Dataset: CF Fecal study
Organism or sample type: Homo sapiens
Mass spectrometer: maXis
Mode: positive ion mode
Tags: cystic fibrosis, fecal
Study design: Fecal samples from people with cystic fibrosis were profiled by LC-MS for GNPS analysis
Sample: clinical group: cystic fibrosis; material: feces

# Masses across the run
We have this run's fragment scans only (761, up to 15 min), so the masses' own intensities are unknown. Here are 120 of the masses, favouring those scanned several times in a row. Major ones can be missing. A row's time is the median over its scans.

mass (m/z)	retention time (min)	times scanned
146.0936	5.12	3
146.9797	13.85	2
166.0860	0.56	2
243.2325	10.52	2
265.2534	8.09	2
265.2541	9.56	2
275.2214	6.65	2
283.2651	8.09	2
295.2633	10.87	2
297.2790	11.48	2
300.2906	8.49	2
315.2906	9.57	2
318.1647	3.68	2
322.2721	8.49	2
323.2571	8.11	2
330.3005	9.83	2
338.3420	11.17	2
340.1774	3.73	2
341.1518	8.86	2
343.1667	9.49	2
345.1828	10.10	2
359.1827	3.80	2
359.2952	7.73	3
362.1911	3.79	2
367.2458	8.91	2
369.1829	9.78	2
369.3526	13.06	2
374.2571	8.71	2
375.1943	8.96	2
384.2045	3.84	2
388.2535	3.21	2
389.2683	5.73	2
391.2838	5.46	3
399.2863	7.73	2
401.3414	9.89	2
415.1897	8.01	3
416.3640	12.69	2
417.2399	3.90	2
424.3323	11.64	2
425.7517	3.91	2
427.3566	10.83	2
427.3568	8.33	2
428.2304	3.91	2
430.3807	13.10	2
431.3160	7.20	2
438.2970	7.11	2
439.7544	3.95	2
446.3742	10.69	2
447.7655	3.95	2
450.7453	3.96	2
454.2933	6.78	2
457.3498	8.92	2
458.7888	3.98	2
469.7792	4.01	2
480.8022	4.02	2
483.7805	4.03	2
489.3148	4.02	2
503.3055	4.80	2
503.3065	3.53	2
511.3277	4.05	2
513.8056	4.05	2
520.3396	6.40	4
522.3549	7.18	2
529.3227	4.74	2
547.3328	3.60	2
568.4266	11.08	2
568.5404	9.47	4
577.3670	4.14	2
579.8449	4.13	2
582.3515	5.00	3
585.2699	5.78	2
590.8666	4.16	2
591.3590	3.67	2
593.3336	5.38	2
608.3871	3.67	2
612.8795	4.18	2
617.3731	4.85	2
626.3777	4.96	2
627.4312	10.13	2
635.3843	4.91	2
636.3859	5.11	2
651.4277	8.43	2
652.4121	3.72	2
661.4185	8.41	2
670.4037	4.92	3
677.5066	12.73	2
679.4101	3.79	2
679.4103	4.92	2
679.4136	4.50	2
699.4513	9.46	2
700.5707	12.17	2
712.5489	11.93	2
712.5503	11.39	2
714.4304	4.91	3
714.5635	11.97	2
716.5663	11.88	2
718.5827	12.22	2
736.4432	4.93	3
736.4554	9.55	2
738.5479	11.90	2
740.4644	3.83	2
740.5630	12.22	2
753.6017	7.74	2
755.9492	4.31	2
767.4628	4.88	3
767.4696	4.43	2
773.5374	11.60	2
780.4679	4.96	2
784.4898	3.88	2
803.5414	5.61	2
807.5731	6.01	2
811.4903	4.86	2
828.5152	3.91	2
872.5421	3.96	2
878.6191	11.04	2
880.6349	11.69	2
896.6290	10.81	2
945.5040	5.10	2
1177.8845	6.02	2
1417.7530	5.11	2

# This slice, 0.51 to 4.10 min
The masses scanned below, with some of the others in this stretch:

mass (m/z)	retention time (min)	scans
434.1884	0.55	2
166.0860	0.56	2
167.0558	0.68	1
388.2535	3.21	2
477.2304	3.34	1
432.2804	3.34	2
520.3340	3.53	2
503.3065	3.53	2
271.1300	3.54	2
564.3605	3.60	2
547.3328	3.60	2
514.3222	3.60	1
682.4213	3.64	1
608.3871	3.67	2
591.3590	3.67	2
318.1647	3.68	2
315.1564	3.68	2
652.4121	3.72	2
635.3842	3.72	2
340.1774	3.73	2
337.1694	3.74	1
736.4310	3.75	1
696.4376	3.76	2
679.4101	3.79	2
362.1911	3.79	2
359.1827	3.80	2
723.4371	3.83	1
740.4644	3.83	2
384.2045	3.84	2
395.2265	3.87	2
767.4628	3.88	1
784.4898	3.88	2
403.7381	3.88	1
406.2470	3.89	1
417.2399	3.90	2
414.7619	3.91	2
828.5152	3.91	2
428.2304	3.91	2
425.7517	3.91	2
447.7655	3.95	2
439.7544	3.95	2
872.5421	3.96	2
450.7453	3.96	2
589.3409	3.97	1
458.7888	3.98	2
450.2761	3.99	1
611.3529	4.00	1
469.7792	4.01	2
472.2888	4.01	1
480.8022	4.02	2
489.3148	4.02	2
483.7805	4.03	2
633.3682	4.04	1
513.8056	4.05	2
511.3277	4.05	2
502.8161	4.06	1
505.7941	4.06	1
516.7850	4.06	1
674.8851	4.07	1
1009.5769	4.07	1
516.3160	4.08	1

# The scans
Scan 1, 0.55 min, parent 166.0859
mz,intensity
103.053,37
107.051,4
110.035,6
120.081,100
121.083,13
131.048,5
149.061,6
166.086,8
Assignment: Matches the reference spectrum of Phenylalanine. Formula C9H11NO2, ion [M+H]+, structure c1cccc(CC(N)C(=O)O)c1. Compound class: Organic acids and derivatives / Carboxylic acids and derivatives.
Annotated peaks:
m/z 103.053 C8H7+
m/z 120.081 C8H10N+
m/z 131.048 C9H7O+
m/z 166.086 C9H12NO2+ precursor

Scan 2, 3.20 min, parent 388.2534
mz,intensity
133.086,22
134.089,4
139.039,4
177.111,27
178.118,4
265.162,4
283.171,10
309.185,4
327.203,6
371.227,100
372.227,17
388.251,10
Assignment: [M+NH4]+ of C16H34O9, probably Octaethylene glycol, OCCOCCOCCOCCOCCOCCOCCOCCO. Class: Organooxygen compounds.
Annotated peaks:
m/z 139.039 C7H7O3+
m/z 327.203 C14H31O8+
m/z 371.227 C16H35O9+
m/z 388.251 C16H38NO9+ precursor
Possible structures for C16H34O9 [M+NH4]+ (probability):
Octaethylene glycol, OCCOCCOCCOCCOCCOCCOCCOCCO: 0.88
something else: 0.12

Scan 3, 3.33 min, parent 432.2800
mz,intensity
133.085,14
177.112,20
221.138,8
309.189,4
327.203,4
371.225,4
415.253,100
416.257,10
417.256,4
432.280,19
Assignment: [M+NH4]+ of C18H38O10, probably Nonaethylene glycol, OCCOCCOCCOCCOCCOCCOCCOCCOCCO. Class: Organooxygen compounds.
Annotated peaks:
m/z 327.203 C14H31O8+
m/z 415.253 C18H39O10+
m/z 432.280 C18H42NO10+ precursor
Possible structures for C18H38O10 [M+NH4]+ (probability):
Nonaethylene glycol, OCCOCCOCCOCCOCCOCCOCCOCCOCCO: 0.86
something else: 0.14

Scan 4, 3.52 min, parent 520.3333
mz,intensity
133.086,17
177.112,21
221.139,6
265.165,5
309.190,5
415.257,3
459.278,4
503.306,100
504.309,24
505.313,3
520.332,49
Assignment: [M+NH4]+ of C22H46O12, probably undecaethylene glycol, OCCOCCOCCOCCOCCOCCOCCOCCOCCOCCOCCO. Class: Organooxygen compounds.
Annotated peaks:
m/z 265.165 C12H25O6+
m/z 503.306 C22H47O12+
m/z 520.332 C22H50NO12+ precursor
Possible structures for C22H46O12 [M+NH4]+ (probability):
undecaethylene glycol, OCCOCCOCCOCCOCCOCCOCCOCCOCCOCCOCCO: 0.85
something else: 0.15

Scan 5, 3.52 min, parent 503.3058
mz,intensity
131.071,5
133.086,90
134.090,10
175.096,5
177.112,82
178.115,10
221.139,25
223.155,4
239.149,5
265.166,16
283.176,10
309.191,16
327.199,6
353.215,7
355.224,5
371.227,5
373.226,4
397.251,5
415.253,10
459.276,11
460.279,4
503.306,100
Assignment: Comes out with scan 4, and the two masses fit one molecule, C22H46O12, as [M+NH4]+ there and [M+H]+ here. So this ion is probably C22H47O12+.
Annotated peaks:
m/z 131.071 C6H11O3+
m/z 175.096 C8H15O4+
m/z 223.155 C10H23O5+
m/z 239.149 C10H23O6+
m/z 265.166 C12H25O6+
m/z 283.176 C12H27O7+
m/z 309.191 C14H29O7+
m/z 327.199 C14H31O8+
m/z 353.215 C16H33O8+
m/z 371.227 C16H35O9+
m/z 415.253 C18H39O10+
m/z 459.276 C20H43O11+
m/z 503.306 C22H47O12+ precursor

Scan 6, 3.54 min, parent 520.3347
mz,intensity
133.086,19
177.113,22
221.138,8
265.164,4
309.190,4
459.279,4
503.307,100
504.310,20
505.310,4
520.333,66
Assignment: [M+NH4]+ of C22H46O12, probably undecaethylene glycol, OCCOCCOCCOCCOCCOCCOCCOCCOCCOCCOCCO. Class: Organooxygen compounds.
Annotated peaks:
m/z 503.307 C22H47O12+
m/z 520.333 C22H50NO12+ precursor
Possible structures for C22H46O12 [M+NH4]+ (probability):
undecaethylene glycol, OCCOCCOCCOCCOCCOCCOCCOCCOCCOCCOCCO: 0.85
something else: 0.15

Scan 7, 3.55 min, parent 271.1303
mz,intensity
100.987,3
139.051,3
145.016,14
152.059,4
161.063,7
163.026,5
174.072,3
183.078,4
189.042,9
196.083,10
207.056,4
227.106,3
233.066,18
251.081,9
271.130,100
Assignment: Probably not a sample metabolite as such: calcium adduct ion, CaC9H24N2O3Na+.

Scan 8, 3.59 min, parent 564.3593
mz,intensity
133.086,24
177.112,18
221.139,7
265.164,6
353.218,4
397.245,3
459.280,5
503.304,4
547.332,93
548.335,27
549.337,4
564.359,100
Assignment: [M+NH4]+ of C24H50O13, probably dodecaethylene glycol, OCCOCCOCCOCCOCCOCCOCCOCCOCCOCCOCCOCCO. Class: Organooxygen compounds.
Annotated peaks:
m/z 265.164 C12H25O6+
m/z 459.280 C20H43O11+
m/z 503.304 C22H47O12+
m/z 547.332 C24H51O13+
m/z 564.359 C24H54NO13+ precursor
Possible structures for C24H50O13 [M+NH4]+ (probability):
dodecaethylene glycol, OCCOCCOCCOCCOCCOCCOCCOCCOCCOCCOCCOCCO: 0.81
something else: 0.19

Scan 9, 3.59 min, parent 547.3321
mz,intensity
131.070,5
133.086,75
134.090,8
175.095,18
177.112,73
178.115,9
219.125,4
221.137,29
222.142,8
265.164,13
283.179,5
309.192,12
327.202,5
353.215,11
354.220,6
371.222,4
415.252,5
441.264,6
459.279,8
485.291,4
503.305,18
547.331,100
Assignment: Elutes with scan 8, and together they fit one molecule, C24H50O13, as [M+NH4]+ there and [M+H]+ here. That would make the ion C24H51O13+.
Annotated peaks:
m/z 131.070 C6H11O3+
m/z 175.095 C8H15O4+
m/z 265.164 C12H25O6+
m/z 309.192 C14H29O7+
m/z 327.202 C14H31O8+
m/z 353.215 C16H33O8+
m/z 415.252 C18H39O10+
m/z 459.279 C20H43O11+
m/z 485.291 C22H45O11+
m/z 503.305 C22H47O12+
m/z 547.331 C24H51O13+ precursor

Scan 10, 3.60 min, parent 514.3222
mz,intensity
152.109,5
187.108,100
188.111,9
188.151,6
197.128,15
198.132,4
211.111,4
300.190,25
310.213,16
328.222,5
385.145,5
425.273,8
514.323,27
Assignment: Ion C24H44N5O7+, likely [M+H]+ of C24H43N5O7; structure open.
Annotated peaks:
m/z 187.108 C8H15N2O3+
m/z 188.151 C7H18N5O+
m/z 197.128 C10H17N2O2+
m/z 310.213 C16H28N3O3+
m/z 328.222 C16H30N3O4+
m/z 425.273 C21H37N4O5+
m/z 514.323 C24H44N5O7+ precursor

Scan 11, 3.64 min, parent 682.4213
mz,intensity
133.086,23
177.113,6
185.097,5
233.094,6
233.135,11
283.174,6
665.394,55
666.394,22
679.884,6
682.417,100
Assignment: Ion formula probably C29H64NO16+.
Annotated peaks:
m/z 185.097 C13H13O+
m/z 283.174 C12H27O7+
m/z 665.394 C29H61O16+
m/z 682.417 C29H64NO16+ precursor

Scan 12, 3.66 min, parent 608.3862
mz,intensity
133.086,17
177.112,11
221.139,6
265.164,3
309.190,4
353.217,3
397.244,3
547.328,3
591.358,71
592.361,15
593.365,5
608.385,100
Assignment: [M+NH4]+ of C26H54O14, probably HO-PEG13-OH, OCCOCCOCCOCCOCCOCCOCCOCCOCCOCCOCCOCCOCCO.
Annotated peaks:
m/z 265.164 C12H25O6+
m/z 309.190 C14H29O7+
m/z 591.358 C26H55O14+
m/z 608.385 C26H58NO14+ precursor
Possible structures for C26H54O14 [M+NH4]+ (probability):
HO-PEG13-OH, OCCOCCOCCOCCOCCOCCOCCOCCOCCOCCOCCOCCOCCO: 0.74
something else: 0.26

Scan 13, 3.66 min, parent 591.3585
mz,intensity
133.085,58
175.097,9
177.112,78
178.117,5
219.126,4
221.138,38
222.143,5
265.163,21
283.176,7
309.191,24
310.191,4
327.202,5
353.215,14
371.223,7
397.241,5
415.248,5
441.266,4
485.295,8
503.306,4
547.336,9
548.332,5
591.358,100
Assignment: Comes out with scan 12, and together they fit one molecule, C26H54O14, as [M+NH4]+ there and [M+H]+ here. So this ion is probably C26H55O14+.
Annotated peaks:
m/z 175.097 C8H15O4+
m/z 265.163 C12H25O6+
m/z 283.176 C12H27O7+
m/z 309.191 C14H29O7+
m/z 327.202 C14H31O8+
m/z 353.215 C16H33O8+
m/z 397.241 C18H37O9+
m/z 441.266 C20H41O10+
m/z 485.295 C22H45O11+
m/z 503.306 C22H47O12+
m/z 547.336 C24H51O13+
m/z 591.358 C26H55O14+ precursor

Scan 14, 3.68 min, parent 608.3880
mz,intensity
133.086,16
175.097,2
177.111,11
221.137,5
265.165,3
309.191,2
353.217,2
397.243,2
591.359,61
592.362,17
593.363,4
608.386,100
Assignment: [M+NH4]+ of C26H54O14, probably HO-PEG13-OH, OCCOCCOCCOCCOCCOCCOCCOCCOCCOCCOCCOCCOCCO.
Annotated peaks:
m/z 265.165 C12H25O6+
m/z 591.359 C26H55O14+
m/z 608.386 C26H58NO14+ precursor
Possible structures for C26H54O14 [M+NH4]+ (probability):
HO-PEG13-OH, OCCOCCOCCOCCOCCOCCOCCOCCOCCOCCOCCOCCOCCO: 0.75
something else: 0.25

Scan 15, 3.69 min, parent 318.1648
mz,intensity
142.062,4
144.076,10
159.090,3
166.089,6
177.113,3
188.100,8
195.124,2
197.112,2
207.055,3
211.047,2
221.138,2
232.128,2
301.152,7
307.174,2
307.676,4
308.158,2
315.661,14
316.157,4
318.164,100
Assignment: Ion formula probably C13H24N3O6+. This spectrum alone may not be enough to confirm it.

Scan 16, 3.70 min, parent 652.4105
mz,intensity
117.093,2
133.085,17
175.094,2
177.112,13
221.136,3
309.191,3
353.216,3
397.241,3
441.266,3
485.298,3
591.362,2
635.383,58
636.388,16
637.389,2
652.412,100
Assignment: [M+NH4]+ of C28H58O15, probably HO-PEG14-OH, OCCOCCOCCOCCOCCOCCOCCOCCOCCOCCOCCOCCOCCOCCO. Class: Organooxygen compounds.
Annotated peaks:
m/z 309.191 C14H29O7+
m/z 353.216 C16H33O8+
m/z 635.383 C28H59O15+
m/z 652.412 C28H62NO15+ precursor
Possible structures for C28H58O15 [M+NH4]+ (probability):
HO-PEG14-OH, OCCOCCOCCOCCOCCOCCOCCOCCOCCOCCOCCOCCOCCOCCO: 0.80
something else: 0.20

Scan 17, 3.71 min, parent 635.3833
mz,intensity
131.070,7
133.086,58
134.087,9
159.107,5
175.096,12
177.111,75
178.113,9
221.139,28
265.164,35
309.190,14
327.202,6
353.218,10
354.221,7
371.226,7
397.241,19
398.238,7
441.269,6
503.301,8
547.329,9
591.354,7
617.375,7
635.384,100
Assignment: Elutes with scan 16, and together they fit one molecule, C28H58O15, as [M+NH4]+ there and [M+H]+ here. Tentatively HO-PEG14-OH, OCCOCCOCCOCCOCCOCCOCCOCCOCCOCCOCCOCCOCCOCCO (C28H58O15, [M+H]+). Class: Organooxygen compounds.
Annotated peaks:
m/z 131.070 C6H11O3+
m/z 175.096 C8H15O4+
m/z 265.164 C12H25O6+
m/z 309.190 C14H29O7+
m/z 327.202 C14H31O8+
m/z 353.218 C16H33O8+
m/z 371.226 C16H35O9+
m/z 397.241 C18H37O9+
m/z 441.269 C20H41O10+
m/z 547.329 C24H51O13+
m/z 591.354 C26H55O14+
m/z 617.375 C28H57O14+
m/z 635.384 C28H59O15+ precursor
Possible structures for C28H58O15 [M+H]+ (probability):
HO-PEG14-OH, OCCOCCOCCOCCOCCOCCOCCOCCOCCOCCOCCOCCOCCOCCO: 0.56
something else: 0.44

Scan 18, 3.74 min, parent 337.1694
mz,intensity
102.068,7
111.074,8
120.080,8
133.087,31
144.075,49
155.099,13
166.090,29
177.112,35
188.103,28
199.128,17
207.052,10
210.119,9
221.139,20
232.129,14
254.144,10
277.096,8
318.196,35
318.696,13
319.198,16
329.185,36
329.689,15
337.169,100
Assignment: Small ions: 144.075 C5H10N3O2+, 120.080 C8H10N+.

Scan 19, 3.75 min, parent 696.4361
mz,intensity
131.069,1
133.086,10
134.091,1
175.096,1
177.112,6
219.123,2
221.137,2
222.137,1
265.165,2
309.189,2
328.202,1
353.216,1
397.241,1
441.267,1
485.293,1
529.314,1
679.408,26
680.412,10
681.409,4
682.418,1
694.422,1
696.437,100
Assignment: The ion is C30H66NO16+. Class: Organooxygen compounds.
Annotated peaks:
m/z 131.069 C6H11O3+
m/z 175.096 C8H15O4+
m/z 219.123 C10H19O5+
m/z 265.165 C12H25O6+
m/z 309.189 C14H29O7+
m/z 679.408 C30H63O16+
m/z 696.437 C30H66NO16+ precursor

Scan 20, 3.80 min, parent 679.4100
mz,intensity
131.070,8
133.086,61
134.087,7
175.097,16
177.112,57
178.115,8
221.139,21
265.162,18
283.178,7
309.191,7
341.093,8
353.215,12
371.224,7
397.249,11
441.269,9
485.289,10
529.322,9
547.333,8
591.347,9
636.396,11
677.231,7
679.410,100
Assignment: Tentatively HO-PEG15-OH, OCCOCCOCCOCCOCCOCCOCCOCCOCCOCCOCCOCCOCCOCCOCCO (C30H62O16, [M+H]+). Class: Organooxygen compounds.
Annotated peaks:
m/z 131.070 C6H11O3+
m/z 175.097 C8H15O4+
m/z 309.191 C14H29O7+
m/z 353.215 C16H33O8+
m/z 371.224 C23H31O4+
m/z 441.269 C20H41O10+
m/z 529.322 C24H49O12+
m/z 547.333 C24H51O13+
m/z 679.410 C30H63O16+ precursor
Possible structures for C30H62O16 [M+H]+ (probability):
HO-PEG15-OH, OCCOCCOCCOCCOCCOCCOCCOCCOCCOCCOCCOCCOCCOCCOCCO: 0.55
something else: 0.45

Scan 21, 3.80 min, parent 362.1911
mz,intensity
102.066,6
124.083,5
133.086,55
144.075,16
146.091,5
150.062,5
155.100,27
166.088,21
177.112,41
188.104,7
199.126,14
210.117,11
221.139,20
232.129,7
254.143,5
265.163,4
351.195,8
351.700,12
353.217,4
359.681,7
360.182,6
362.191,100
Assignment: Small ions: 146.091 C5H12N3O2+, 144.075 C5H10N3O2+.

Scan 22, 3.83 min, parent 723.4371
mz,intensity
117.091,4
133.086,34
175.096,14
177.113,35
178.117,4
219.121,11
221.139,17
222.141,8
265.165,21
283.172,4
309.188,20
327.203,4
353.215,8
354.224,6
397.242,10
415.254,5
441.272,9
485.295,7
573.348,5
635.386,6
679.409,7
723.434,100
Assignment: [M+H]+ of C32H66O17, probably HO-PEG16-OH, OCCOCCOCCOCCOCCOCCOCCOCCOCCOCCOCCOCCOCCOCCOCCOCCO. A better scan would help confirm this.
Annotated peaks:
m/z 117.091 C6H13O2+
m/z 175.096 C8H15O4+
m/z 219.121 C10H19O5+
m/z 265.165 C12H25O6+
m/z 309.188 C14H29O7+
m/z 327.203 C14H31O8+
m/z 353.215 C16H33O8+
m/z 397.242 C18H37O9+
m/z 415.254 C18H39O10+
m/z 441.272 C20H41O10+
m/z 485.295 C22H45O11+
m/z 573.348 C26H53O13+
m/z 635.386 C28H59O15+
m/z 679.409 C30H63O16+
m/z 723.434 C32H67O17+ precursor
Possible structures for C32H66O17 [M+H]+ (probability):
HO-PEG16-OH, OCCOCCOCCOCCOCCOCCOCCOCCOCCOCCOCCOCCOCCOCCOCCOCCO: 0.73
something else: 0.27

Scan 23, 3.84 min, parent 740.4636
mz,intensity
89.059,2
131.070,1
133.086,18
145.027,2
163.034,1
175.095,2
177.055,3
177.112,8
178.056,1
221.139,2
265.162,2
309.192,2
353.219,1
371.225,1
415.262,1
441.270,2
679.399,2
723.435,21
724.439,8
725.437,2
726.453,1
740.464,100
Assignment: Elutes with scan 22, and together they fit one molecule, C32H66O17, as [M+H]+ there and [M+NH4]+ here. Tentatively HO-PEG16-OH, OCCOCCOCCOCCOCCOCCOCCOCCOCCOCCOCCOCCOCCOCCOCCOCCO (C32H66O17, [M+NH4]+). Class: Organooxygen compounds.
Annotated peaks:
m/z 89.059 C4H9O2+
m/z 131.070 C6H11O3+
m/z 145.027 C9H5O2+
m/z 175.095 C8H15O4+
m/z 177.055 C10H9O3+
m/z 265.162 C12H25O6+
m/z 309.192 C14H29O7+
m/z 353.219 C16H33O8+
m/z 723.435 C32H67O17+
m/z 740.464 C32H70NO17+ precursor
Possible structures for C32H66O17 [M+NH4]+ (probability):
HO-PEG16-OH, OCCOCCOCCOCCOCCOCCOCCOCCOCCOCCOCCOCCOCCOCCOCCOCCO: 0.65
something else: 0.35

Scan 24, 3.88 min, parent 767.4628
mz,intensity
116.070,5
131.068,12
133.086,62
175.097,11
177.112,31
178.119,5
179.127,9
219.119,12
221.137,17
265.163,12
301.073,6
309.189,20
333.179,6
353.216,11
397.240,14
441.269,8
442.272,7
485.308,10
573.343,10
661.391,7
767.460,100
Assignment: Tentatively HO-PEG17-OH, OCCOCCOCCOCCOCCOCCOCCOCCOCCOCCOCCOCCOCCOCCOCCOCCOCCO (C34H70O18, [M+H]+).
Annotated peaks:
m/z 175.097 C8H15O4+
m/z 179.127 C8H19O4+
m/z 265.163 C12H25O6+
m/z 301.073 C16H13O6+
m/z 309.189 C14H29O7+
m/z 353.216 C16H33O8+
m/z 441.269 C20H41O10+
m/z 573.343 C26H53O13+
m/z 767.460 C34H71O18+ precursor
Possible structures for C34H70O18 [M+H]+ (probability):
HO-PEG17-OH, OCCOCCOCCOCCOCCOCCOCCOCCOCCOCCOCCOCCOCCOCCOCCOCCOCCO: 0.70
something else: 0.30

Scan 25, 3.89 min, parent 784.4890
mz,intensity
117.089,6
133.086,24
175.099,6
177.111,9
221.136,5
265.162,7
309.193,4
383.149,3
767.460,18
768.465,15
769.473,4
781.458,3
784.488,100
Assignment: Elutes with scan 24, and together they fit one molecule, C34H70O18, as [M+H]+ there and [M+NH4]+ here. The ion is then C34H74NO18+.
Annotated peaks:
m/z 265.162 C12H25O6+
m/z 309.193 C14H29O7+
m/z 383.149 C22H23O6+
m/z 767.460 C34H71O18+
m/z 768.465 C33H70NO18+
m/z 784.488 C34H74NO18+ precursor

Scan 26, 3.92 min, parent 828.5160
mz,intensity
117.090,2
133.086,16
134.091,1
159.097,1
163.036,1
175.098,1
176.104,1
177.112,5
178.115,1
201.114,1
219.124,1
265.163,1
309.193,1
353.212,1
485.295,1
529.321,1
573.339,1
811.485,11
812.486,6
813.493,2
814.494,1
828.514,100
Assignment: Ion formula probably C36H78NO19+. A better scan would help confirm this.
Annotated peaks:
m/z 117.090 C6H13O2+
m/z 219.124 C10H19O5+
m/z 265.163 C12H25O6+
m/z 353.212 C23H29O3+
m/z 811.485 C36H75O19+
m/z 812.486 C35H74NO19+
m/z 828.514 C36H78NO19+ precursor

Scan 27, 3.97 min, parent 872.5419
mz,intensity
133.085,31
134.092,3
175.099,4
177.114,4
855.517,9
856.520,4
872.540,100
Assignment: Ion C38H82NO20+, likely [M+NH4]+ of C38H78O20; structure open. Class: Organooxygen compounds.
Annotated peaks:
m/z 855.517 C38H79O20+
m/z 872.540 C38H82NO20+ precursor
Possible structures for C38H78O20 [M+NH4]+ (probability):
OCCOCCOCCOCCOCCOCCOCCOCCOCCOCCOCCOCCOCCOCCOCCOCCOCCOCCOCCO: 0.47
something else: 0.53

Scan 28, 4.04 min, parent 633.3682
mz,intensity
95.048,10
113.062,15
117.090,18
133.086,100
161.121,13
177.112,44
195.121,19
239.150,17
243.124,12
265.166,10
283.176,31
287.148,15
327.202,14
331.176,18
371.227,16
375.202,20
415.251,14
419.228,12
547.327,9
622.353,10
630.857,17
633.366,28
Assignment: Ion C28H57O15+, likely [M+H]+ of C28H56O15; structure open. A better scan would help confirm this.
Annotated peaks:
m/z 95.048 C6H7O+
m/z 117.090 C6H13O2+
m/z 195.121 C8H19O5+
m/z 239.150 C10H23O6+
m/z 243.124 C12H19O5+
m/z 265.166 C12H25O6+
m/z 283.176 C12H27O7+
m/z 287.148 C14H23O6+
m/z 327.202 C14H31O8+
m/z 331.176 C16H27O7+
m/z 371.227 C16H35O9+
m/z 415.251 C18H39O10+
m/z 633.366 C28H57O15+ precursor
Possible structures for C28H56O15 [M+H]+ (probability):
COC(=O)CCOCCOCCOCCOCCOCCOCCOCCOCCOCCOCCOCCOCCO: 0.25
CC(=O)OCCOCCOCCOCCOCCOCCOCCOCCOCCOCCOCCOCCOCCO: 0.05
something else: 0.70

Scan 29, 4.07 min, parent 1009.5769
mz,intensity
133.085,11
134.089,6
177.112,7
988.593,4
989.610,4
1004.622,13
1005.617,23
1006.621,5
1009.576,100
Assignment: Ion formula probably C44H90NaO23+. This ion alone may not settle the call.

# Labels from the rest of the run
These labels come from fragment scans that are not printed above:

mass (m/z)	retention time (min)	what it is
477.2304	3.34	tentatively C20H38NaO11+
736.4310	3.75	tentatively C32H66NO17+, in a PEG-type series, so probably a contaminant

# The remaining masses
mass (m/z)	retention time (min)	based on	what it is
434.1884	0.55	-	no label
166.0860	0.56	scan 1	putatively Phenylalanine, C9H11NO2 [M+H]+
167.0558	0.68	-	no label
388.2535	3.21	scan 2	likely Octaethylene glycol, C16H34O9 [M+NH4]+, usually a lab contaminant
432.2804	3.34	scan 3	likely Nonaethylene glycol, C18H38O10 [M+NH4]+, usually a lab contaminant
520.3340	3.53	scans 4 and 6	likely undecaethylene glycol, C22H46O12 [M+NH4]+, usually a lab contaminant
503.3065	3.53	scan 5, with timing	probably [M+H]+ of the molecule that gives 520.3340 (likely undecaethylene glycol), usually a lab contaminant
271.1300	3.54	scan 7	probably a calcium adduct ion, in a PEG-type series, so probably a contaminant
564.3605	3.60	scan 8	likely dodecaethylene glycol, C24H50O13 [M+NH4]+, usually a lab contaminant
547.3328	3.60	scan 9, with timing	probably [M+H]+ of the molecule that gives 564.3605 (likely dodecaethylene glycol), usually a lab contaminant
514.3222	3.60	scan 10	probably C24H43N5O7 [M+H]+
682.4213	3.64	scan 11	tentatively C29H64NO16+
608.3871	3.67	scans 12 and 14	likely HO-PEG13-OH, C26H54O14 [M+NH4]+, usually a lab contaminant
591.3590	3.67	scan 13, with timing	probably [M+H]+ of the molecule that gives 608.3871 (likely HO-PEG13-OH), usually a lab contaminant
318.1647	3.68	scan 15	tentatively C13H24N3O6+
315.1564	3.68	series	likely a PEG-type polymer or detergent, one of a series with steps of C2H4O
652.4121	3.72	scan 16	likely HO-PEG14-OH, C28H58O15 [M+NH4]+, usually a lab contaminant
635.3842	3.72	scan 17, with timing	probably [M+H]+ of the molecule that gives 652.4121 (likely HO-PEG14-OH), usually a lab contaminant
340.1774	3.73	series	likely a PEG-type polymer or detergent, one of a series with steps of C2H4O
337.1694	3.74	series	likely a PEG-type polymer or detergent, one of a series with steps of C2H4O
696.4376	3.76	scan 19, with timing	probably [M+NH4]+ of the molecule that gives 679.4101 (tentatively HO-PEG15-OH), usually a lab contaminant
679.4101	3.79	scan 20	tentatively HO-PEG15-OH, C30H62O16 [M+H]+, usually a lab contaminant
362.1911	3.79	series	likely a PEG-type polymer or detergent, one of a series with steps of C2H4O
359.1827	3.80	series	likely a PEG-type polymer or detergent, one of a series with steps of C2H4O
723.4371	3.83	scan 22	likely HO-PEG16-OH, C32H66O17 [M+H]+, usually a lab contaminant
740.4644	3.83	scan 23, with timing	probably [M+NH4]+ of the molecule that gives 723.4371 (likely HO-PEG16-OH), usually a lab contaminant
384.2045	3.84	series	likely a PEG-type polymer or detergent, one of a series with steps of C2H4O
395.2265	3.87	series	likely a PEG-type polymer or detergent, one of a series with steps of C2H4O
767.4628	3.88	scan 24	tentatively HO-PEG17-OH, C34H70O18 [M+H]+, usually a lab contaminant
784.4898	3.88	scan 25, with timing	probably [M+NH4]+ of the molecule that gives 767.4628 (tentatively HO-PEG17-OH), usually a lab contaminant
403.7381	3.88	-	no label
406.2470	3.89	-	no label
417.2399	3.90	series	likely a PEG-type polymer or detergent, one of a series with steps of C2H4O
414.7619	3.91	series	likely a PEG-type polymer or detergent, one of a series with steps of C2H4O
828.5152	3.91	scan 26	tentatively C36H78NO19+, in a PEG-type series, so probably a contaminant
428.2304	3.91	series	likely a PEG-type polymer or detergent, one of a series with steps of C2H4O
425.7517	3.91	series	likely a PEG-type polymer or detergent, one of a series with steps of C2H4O
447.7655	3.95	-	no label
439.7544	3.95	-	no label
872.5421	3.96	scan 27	probably C38H78O20 [M+NH4]+, in a PEG-type series, so probably a contaminant
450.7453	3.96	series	likely a PEG-type polymer or detergent, one of a series with steps of C2H4O
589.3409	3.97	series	likely a PEG-type polymer or detergent, one of a series with steps of C2H4O
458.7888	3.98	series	likely a PEG-type polymer or detergent, one of a series with steps of C2H4O
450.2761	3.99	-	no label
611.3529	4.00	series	likely a PEG-type polymer or detergent, one of a series with steps of C2H4O
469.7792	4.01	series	likely a PEG-type polymer or detergent, one of a series with steps of C2H4O
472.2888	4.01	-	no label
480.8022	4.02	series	likely a PEG-type polymer or detergent, one of a series with steps of C2H4O
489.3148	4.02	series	likely a PEG-type polymer or detergent, one of a series with steps of C2H4O
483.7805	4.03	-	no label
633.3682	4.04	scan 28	probably C28H56O15 [M+H]+, in a PEG-type series, so probably a contaminant
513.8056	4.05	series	likely a PEG-type polymer or detergent, one of a series with steps of C2H4O
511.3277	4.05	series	likely a PEG-type polymer or detergent, one of a series with steps of C2H4O
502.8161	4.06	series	likely a PEG-type polymer or detergent, one of a series with steps of C2H4O
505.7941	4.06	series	likely a PEG-type polymer or detergent, one of a series with steps of C2H4O
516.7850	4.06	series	likely a PEG-type polymer or detergent, one of a series with steps of C2H4O
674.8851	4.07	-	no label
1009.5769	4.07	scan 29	tentatively C44H90NaO23+
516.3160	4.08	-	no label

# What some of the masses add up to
- At 3.53 min, 2 masses probably come from one molecule, likely undecaethylene glycol (C22H46O12), usually a lab contaminant: 520.3340 [M+NH4]+ and 503.3065 [M+H]+.
- At 3.60 min, 2 masses probably come from one molecule, likely dodecaethylene glycol (C24H50O13), usually a lab contaminant: 564.3605 [M+NH4]+ and 547.3328 [M+H]+.
- At 3.67 min, 2 masses probably come from one molecule, likely HO-PEG13-OH (C26H54O14), usually a lab contaminant: 608.3871 [M+NH4]+ and 591.3590 [M+H]+.
- At 3.72 min, 2 masses probably come from one molecule, likely HO-PEG14-OH (C28H58O15), usually a lab contaminant: 652.4121 [M+NH4]+ and 635.3842 [M+H]+.
- At 3.79 min, 2 masses probably come from one molecule, tentatively HO-PEG15-OH (C30H62O16), usually a lab contaminant: 679.4101 [M+H]+ and 696.4376 [M+NH4]+.
- At 3.83 min, 2 masses probably come from one molecule, likely HO-PEG16-OH (C32H66O17), usually a lab contaminant: 723.4371 [M+H]+ and 740.4644 [M+NH4]+.
- At 3.88 min, 2 masses probably come from one molecule, tentatively HO-PEG17-OH (C34H70O18), usually a lab contaminant: 767.4628 [M+H]+ and 784.4898 [M+NH4]+.